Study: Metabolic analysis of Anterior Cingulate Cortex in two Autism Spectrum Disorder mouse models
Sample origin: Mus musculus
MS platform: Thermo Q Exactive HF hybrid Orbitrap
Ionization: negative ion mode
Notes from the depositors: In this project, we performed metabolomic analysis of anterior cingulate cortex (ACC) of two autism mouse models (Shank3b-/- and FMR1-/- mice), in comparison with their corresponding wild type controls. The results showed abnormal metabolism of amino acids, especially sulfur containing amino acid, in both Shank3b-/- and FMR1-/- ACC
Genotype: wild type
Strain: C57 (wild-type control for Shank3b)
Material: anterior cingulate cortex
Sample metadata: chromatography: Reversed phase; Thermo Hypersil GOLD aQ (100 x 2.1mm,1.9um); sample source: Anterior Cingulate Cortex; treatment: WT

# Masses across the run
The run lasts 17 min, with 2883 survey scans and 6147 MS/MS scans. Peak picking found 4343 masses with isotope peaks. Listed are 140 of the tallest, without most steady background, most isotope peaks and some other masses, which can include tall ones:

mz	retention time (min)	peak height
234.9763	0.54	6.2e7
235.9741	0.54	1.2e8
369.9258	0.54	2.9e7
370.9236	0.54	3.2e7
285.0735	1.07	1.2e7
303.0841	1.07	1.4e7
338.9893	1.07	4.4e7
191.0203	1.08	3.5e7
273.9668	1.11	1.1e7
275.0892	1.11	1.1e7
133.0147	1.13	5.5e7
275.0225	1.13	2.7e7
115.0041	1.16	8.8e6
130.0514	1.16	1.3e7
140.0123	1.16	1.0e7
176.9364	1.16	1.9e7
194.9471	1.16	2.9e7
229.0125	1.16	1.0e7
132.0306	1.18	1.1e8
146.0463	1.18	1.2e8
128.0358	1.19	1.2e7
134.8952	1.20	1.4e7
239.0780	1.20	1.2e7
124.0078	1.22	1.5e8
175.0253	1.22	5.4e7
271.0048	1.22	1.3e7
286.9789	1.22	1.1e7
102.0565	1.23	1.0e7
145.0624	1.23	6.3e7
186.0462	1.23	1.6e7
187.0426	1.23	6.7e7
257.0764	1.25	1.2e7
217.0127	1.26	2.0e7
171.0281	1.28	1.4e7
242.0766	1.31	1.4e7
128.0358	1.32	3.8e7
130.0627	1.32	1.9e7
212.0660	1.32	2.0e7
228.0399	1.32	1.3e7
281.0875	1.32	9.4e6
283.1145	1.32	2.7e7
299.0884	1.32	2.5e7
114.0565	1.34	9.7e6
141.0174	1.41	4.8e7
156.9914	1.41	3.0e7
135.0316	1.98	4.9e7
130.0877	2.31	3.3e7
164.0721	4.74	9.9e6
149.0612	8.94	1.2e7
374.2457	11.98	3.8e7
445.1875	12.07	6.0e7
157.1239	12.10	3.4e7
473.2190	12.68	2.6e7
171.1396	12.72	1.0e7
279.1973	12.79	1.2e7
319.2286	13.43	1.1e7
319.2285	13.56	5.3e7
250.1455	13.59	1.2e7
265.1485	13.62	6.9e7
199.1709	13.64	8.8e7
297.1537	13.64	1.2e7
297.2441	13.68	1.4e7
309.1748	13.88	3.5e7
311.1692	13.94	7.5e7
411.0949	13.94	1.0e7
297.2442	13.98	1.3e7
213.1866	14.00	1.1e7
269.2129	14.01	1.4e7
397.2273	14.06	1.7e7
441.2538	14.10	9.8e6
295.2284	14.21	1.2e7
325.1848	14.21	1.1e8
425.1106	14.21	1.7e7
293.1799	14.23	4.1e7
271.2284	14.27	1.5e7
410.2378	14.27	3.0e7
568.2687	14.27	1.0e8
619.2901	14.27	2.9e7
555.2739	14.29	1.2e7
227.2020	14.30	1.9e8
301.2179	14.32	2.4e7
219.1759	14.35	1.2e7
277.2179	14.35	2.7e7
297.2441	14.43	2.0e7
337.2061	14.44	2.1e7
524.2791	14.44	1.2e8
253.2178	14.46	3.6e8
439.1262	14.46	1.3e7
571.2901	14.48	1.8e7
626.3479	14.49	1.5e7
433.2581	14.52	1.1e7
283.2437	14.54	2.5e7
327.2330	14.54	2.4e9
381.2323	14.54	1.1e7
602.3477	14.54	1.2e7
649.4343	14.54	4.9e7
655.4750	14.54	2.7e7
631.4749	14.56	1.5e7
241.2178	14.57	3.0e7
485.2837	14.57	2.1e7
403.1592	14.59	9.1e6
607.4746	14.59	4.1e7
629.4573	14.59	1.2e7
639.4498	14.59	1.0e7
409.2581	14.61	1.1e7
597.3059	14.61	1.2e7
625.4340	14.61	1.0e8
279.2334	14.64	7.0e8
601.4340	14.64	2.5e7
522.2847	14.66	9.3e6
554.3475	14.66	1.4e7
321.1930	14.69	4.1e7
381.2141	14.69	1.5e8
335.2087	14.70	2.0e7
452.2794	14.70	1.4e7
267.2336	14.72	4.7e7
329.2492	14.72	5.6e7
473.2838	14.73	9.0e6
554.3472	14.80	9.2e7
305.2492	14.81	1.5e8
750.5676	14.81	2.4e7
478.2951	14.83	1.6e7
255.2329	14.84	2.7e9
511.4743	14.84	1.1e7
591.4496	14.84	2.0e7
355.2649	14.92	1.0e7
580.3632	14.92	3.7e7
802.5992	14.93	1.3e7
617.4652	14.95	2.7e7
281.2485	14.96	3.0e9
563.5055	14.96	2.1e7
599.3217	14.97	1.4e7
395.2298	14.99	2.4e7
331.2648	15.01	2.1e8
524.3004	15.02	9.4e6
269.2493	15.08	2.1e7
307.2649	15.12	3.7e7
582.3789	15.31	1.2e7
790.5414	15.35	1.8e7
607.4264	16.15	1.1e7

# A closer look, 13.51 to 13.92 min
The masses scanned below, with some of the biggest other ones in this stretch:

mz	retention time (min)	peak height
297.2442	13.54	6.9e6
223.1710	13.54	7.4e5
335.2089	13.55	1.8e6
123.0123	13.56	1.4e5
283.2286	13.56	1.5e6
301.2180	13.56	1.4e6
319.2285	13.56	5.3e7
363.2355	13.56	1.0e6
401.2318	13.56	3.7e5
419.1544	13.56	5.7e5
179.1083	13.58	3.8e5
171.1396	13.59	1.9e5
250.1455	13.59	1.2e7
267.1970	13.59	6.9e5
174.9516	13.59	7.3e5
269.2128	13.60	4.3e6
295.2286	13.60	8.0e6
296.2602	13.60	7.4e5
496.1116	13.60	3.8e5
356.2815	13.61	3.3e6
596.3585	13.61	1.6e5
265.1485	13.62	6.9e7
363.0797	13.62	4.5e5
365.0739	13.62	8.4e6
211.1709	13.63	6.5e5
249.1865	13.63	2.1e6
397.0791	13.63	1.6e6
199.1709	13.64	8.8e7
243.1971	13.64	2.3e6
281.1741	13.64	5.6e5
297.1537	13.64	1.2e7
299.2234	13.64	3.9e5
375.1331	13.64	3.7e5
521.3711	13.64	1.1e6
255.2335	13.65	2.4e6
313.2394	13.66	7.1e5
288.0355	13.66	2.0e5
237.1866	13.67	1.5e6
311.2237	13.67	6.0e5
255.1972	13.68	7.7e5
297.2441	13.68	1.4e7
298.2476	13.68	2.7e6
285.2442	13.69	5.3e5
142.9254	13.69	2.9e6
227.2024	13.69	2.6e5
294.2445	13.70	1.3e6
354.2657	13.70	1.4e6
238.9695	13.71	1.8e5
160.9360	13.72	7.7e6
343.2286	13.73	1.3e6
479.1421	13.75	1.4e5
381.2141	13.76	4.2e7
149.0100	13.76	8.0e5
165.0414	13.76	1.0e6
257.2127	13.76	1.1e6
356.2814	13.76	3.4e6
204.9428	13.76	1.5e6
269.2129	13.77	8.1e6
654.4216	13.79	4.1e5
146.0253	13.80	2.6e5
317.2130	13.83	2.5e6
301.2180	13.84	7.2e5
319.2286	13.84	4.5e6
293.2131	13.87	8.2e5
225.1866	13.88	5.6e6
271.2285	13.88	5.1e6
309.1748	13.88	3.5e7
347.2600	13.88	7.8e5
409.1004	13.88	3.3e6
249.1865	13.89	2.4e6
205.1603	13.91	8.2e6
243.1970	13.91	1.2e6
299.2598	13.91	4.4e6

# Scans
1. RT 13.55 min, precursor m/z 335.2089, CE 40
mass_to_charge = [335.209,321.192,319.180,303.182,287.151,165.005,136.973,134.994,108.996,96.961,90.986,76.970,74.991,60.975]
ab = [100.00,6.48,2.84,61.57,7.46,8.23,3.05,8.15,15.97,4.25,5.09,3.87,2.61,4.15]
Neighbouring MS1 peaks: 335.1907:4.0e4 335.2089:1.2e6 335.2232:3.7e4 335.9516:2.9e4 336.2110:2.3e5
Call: Precursor loses CH4O to 303.182. Candidate ion formulas, none certain: C16H31O7-, score 0.78. If right, neutral C16H32O7, [M-H]-. Under C16H31O7-: fragments: 321.192 C15H29O7-, 303.182 C15H27O6-, 287.151 C14H23O6-, 165.005 C4H5O7-, 134.994 C3H3O6-. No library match.

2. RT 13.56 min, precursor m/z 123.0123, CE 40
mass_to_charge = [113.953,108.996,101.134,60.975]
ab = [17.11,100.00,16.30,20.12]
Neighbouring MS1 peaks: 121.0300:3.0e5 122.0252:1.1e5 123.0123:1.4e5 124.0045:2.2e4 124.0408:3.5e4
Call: Tentative composition C3H7O3S-. (p = 0.82).
Assigned peaks:
60.975: CHOS- (C2H6O2 lost)
108.996: C2H5O3S- (CH2 lost)
Structure candidates for C3H8O3S [M-H]-, most likely first:
propane-1-sulfonic acid, CCCS(=O)(=O)O: 0.07
propane-2-sulphonic acid, CC(C)S(=O)(=O)O: 0.04
something else: 0.89

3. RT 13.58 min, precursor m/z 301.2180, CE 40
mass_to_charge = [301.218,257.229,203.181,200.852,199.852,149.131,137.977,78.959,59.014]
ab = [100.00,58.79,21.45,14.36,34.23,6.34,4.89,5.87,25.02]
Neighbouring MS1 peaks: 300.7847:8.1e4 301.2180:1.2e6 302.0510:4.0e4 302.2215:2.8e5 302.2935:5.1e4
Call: A weak lead: FA 20:5, C20H30O2, [M-H]-. (p = 0.57).
Assigned peaks:
59.014: C2H3O2-
203.181: C15H23- (C5H6O2 lost)
257.229: C19H29- (CO2 lost)
301.218: precursor

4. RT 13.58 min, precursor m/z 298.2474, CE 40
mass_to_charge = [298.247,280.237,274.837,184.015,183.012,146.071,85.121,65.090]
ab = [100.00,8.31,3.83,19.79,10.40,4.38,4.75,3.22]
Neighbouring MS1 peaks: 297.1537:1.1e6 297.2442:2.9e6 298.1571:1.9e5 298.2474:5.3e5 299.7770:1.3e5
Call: The ion is C18H33O3-. The selected precursor is its M+1 isotope peak.

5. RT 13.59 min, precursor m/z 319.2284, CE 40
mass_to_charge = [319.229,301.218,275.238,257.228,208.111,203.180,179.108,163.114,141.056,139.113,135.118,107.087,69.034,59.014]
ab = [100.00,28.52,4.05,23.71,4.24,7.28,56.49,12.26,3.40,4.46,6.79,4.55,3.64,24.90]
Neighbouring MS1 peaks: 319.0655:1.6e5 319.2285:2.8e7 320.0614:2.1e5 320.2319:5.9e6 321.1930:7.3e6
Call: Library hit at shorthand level: FA 20:4;O | C20H32O3 | [M-H]-.
Assigned peaks:
59.014: C2H3O2-
69.034: C4H5O-
107.087: C8H11-
135.118: C10H15- (C10H16O3 lost)
139.113: C9H15O- (C11H16O2 lost)
163.114: C11H15O- (C9H16O2 lost)
179.108: C11H15O2- (C9H16O lost)
203.180: C15H23- (C5H8O3 lost)
257.228: C19H29- (CH2O3 lost)
275.238: C19H31O- (CO2 lost)
301.218: C20H29O2- (H2O lost)
319.229: precursor

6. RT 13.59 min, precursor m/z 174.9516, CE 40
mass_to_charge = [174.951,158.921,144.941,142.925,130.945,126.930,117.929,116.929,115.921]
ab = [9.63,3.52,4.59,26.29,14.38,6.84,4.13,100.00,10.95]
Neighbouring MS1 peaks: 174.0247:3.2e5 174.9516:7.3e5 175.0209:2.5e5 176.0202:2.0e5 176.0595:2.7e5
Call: Reads as inorganic or metal-containing ion. (p = 0.80)

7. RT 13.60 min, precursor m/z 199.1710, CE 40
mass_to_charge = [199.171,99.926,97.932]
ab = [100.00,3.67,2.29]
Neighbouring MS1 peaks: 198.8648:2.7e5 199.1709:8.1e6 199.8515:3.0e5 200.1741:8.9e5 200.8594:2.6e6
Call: The ion is C12H23O2-.

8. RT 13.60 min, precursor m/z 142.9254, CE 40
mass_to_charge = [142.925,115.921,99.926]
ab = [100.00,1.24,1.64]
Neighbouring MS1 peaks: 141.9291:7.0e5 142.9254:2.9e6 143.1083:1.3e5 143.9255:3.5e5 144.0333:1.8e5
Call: Tentative composition C3BrN2-.

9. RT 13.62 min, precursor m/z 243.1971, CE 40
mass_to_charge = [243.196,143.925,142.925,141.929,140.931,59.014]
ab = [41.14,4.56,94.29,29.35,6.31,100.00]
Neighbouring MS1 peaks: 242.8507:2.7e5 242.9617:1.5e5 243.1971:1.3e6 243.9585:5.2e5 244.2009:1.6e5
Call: The ion is C14H27O3-.

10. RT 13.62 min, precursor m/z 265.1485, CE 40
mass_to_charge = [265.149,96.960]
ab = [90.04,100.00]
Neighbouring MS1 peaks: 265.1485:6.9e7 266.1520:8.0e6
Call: Likely Dodecyl sulfate, CCCCCCCCCCCCOS(=O)(=O)O or a close isomer (C12H26O4S, [M-H]-). (p = 0.79).
Assigned peaks:
96.960: HO4S- (C12H24 lost)
265.149: precursor

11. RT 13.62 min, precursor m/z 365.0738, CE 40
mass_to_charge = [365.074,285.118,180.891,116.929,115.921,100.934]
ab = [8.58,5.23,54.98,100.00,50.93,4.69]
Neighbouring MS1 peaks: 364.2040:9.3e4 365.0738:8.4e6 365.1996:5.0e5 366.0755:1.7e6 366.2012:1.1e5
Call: Reads as inorganic or metal-containing ion. (p = 0.80)

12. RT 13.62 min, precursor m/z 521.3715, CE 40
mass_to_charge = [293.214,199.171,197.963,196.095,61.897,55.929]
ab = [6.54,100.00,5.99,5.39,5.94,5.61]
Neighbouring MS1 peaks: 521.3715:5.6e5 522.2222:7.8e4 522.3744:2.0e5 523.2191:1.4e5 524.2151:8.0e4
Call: Candidate ion formulas, none certain: C28H49N4O5-, score 0.13. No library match.

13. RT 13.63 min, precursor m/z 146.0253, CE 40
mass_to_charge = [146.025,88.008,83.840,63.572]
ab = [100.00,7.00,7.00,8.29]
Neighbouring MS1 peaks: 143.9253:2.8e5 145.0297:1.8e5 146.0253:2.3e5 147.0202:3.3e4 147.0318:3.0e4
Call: Tentative composition C8H4NO2-. This scan alone may not settle the call.

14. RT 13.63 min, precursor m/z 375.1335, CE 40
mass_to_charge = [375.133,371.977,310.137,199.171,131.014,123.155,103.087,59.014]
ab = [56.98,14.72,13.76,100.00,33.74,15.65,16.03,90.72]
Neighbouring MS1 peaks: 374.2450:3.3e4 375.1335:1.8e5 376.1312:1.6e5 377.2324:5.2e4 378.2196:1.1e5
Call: Candidate ion formulas, none certain: C15H24N2O7P-, score 0.48. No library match.

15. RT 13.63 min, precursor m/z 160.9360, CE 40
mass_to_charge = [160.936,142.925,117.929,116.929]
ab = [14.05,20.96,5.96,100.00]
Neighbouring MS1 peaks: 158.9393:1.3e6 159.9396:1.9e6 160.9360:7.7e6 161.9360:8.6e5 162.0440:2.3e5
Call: Reads as inorganic or metal-containing ion. (p = 0.80)

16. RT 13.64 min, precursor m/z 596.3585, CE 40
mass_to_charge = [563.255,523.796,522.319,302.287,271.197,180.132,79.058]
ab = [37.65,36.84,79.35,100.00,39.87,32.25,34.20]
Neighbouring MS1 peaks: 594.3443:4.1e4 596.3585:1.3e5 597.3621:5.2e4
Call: Tentative composition C28H55NO10P-. This scan alone may not settle the call. Much of the strong signal is not assigned to this ion.

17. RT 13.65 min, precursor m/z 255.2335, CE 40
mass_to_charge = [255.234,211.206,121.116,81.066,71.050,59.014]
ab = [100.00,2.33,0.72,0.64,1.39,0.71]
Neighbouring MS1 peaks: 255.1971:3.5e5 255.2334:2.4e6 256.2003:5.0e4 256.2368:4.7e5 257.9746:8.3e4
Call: The ion is C16H31O2-. This scan alone may not settle the call.

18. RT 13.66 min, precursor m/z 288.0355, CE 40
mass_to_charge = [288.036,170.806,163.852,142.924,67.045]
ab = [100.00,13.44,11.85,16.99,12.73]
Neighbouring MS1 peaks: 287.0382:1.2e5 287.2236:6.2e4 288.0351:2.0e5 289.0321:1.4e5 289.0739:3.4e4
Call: Reads as inorganic or metal-containing ion. (p = 0.65)

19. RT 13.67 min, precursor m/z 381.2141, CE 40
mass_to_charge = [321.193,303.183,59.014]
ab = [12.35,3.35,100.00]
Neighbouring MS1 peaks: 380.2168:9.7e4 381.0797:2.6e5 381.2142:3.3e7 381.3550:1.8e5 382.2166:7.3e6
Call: Precursor loses C2H4O2 to 321.193. Candidate ion formulas, none certain: C17H33O9-, score 0.82. Under C17H33O9-: fragment formulas: 321.193 C15H29O7-, 59.014 C2H3O2-. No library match.

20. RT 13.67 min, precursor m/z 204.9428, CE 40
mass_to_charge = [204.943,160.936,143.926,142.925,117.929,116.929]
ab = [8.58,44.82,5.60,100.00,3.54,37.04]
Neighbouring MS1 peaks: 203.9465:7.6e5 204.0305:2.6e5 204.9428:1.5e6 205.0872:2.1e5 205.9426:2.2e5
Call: Reads as inorganic or metal-containing ion. (p = 0.80)

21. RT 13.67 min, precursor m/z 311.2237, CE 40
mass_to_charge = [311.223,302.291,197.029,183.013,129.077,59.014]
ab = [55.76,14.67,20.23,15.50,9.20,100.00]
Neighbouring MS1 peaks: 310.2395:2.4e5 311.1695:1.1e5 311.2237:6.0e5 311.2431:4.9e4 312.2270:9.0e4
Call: The ion is C18H31O4-. (p = 0.97).
Assigned peaks:
59.014: C2H3O2-
311.223: precursor

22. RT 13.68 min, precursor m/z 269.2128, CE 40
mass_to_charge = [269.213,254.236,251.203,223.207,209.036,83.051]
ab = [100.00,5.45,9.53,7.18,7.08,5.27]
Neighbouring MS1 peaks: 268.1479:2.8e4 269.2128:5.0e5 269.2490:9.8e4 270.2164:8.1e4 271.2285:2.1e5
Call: The ion is C16H29O3-. (p = 0.98). Class: Fatty Acyls.
Assigned peaks:
83.051: C5H7O- (C11H22O2 lost)
223.207: C15H27O- (CH2O2 lost)
251.203: C16H27O2- (H2O lost)
269.213: precursor

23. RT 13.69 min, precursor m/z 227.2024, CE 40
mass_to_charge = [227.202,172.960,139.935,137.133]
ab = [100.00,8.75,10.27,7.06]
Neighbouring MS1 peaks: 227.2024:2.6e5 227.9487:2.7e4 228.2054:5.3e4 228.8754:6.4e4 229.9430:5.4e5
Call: The ion is C14H27O2-.

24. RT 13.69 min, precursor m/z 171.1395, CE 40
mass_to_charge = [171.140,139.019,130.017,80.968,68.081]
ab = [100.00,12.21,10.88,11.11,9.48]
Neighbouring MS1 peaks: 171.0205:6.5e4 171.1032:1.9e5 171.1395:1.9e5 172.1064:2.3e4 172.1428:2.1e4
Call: The ion is C10H19O2-. The spectrum may be mixed.

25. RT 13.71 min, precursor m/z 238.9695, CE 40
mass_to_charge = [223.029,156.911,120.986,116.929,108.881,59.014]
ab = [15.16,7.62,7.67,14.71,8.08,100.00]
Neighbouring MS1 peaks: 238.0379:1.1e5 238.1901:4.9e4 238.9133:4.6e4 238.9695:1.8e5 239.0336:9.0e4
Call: Candidate ion formulas, none certain: C6H7O6S2-, score 0.20. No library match.

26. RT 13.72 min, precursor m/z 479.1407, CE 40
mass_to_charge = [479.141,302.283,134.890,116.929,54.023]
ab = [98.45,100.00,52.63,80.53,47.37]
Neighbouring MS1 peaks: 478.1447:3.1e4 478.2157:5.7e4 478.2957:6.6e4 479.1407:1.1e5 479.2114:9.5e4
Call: Tentative composition C24H23N4O5S-. The spectrum may be mixed.

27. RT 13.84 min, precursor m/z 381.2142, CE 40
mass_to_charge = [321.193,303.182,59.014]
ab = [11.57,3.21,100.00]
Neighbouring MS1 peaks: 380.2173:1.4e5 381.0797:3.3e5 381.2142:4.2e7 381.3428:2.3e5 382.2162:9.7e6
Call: Precursor ion composition C17H33O9-; no structure assigned.
Assigned peaks:
59.014: C2H3O2-
321.193: C15H29O7- (C2H4O2 lost)

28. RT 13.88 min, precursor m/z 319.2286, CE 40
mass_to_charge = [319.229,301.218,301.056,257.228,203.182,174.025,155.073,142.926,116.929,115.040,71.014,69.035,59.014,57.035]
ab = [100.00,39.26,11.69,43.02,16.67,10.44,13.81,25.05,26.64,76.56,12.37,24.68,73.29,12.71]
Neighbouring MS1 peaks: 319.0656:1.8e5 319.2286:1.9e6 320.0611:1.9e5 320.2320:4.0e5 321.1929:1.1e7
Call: Level 3: C20H32O3 | [M-H]- | FA 20:4;O or isomer.
Assigned peaks:
57.035: C3H5O-
59.014: C2H3O2-
69.035: C4H5O-
71.014: C3H3O2-
115.040: C5H7O3-
257.228: C19H29- (CH2O3 lost)
301.218: C20H29O2- (H2O lost)
319.229: precursor

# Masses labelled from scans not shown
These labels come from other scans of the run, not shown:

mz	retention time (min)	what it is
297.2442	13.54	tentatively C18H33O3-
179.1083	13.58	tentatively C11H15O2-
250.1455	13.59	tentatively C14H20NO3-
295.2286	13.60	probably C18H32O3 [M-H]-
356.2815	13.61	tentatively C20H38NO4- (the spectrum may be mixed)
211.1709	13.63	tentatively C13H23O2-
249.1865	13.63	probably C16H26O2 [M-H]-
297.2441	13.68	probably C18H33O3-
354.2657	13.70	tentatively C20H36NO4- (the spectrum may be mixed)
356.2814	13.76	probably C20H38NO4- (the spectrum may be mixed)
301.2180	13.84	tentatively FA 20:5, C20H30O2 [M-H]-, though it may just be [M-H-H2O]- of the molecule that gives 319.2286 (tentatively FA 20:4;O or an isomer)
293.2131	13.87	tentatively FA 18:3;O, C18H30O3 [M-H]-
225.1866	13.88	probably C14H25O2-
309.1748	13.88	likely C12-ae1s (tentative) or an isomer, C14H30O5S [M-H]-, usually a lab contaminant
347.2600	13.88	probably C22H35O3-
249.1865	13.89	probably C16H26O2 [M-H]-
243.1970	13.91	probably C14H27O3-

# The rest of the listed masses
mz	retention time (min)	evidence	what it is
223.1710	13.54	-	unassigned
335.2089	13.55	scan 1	unassigned
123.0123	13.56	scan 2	tentatively C3H7O3S-
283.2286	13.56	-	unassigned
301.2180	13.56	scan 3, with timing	tentatively FA 20:5, C20H30O2 [M-H]-, though it may just be [M-H-H2O]- of the molecule that gives 319.2285 (putatively FA 20:4;O)
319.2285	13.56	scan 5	putatively FA 20:4;O, C20H32O3 [M-H]-
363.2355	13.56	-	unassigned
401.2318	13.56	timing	probably [M-H+CH3COONa]- of the molecule that gives 319.2285 (putatively FA 20:4;O)
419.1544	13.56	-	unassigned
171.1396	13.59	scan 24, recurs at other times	probably C10H19O2- (the spectrum may be mixed) (perhaps background, or a peak's tail)
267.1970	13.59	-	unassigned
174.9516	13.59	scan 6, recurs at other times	probably an inorganic or metal-containing ion (perhaps background, or a peak's tail)
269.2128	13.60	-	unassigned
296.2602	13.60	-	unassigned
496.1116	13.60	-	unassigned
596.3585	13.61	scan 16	tentatively C28H55NO10P- (the spectrum may be mixed)
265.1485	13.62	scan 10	likely Dodecyl sulfate or an isomer, C12H26O4S [M-H]-, usually a lab contaminant
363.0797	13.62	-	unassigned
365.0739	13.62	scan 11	probably an inorganic or metal-containing ion
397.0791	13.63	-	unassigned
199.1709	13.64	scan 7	probably C12H23O2-
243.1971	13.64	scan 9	probably C14H27O3-
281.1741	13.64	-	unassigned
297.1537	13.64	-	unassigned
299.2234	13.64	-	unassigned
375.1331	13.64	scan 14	unassigned
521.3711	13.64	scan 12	unassigned
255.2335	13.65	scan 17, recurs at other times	probably C16H31O2- (perhaps background, or a peak's tail)
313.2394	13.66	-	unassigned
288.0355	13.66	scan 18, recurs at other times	probably an inorganic or metal-containing ion (perhaps background, or a peak's tail)
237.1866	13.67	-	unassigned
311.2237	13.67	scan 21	C18H31O4-
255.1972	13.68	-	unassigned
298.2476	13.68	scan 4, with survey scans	probably an isotope peak of 297.2441
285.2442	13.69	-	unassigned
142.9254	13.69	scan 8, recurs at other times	tentatively C3BrN2- (perhaps background, or a peak's tail)
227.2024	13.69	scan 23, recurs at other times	probably C14H27O2- (perhaps background, or a peak's tail)
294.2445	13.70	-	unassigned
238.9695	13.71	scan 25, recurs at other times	unassigned (perhaps background, or a peak's tail)
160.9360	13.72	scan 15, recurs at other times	probably an inorganic or metal-containing ion (perhaps background, or a peak's tail)
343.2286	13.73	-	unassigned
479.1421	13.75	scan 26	tentatively C24H23N4O5S- (the spectrum may be mixed)
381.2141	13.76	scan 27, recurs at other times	C17H33O9- (perhaps background, or a peak's tail)
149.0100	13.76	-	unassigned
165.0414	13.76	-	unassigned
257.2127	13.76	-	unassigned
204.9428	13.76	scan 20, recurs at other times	probably an inorganic or metal-containing ion (perhaps background, or a peak's tail)
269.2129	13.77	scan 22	C16H29O3-
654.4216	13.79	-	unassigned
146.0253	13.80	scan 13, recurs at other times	tentatively C8H4NO2- (perhaps background, or a peak's tail)
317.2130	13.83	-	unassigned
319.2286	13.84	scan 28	tentatively FA 20:4;O or an isomer, C20H32O3 [M-H]-
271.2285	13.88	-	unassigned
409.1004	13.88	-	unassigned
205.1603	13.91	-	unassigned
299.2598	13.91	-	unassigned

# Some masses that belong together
- At 13.56 min, 2 masses probably come from one molecule, putatively FA 20:4;O (C20H32O3): 319.2285 [M-H]- and 401.2318 [M-H+CH3COONa]-.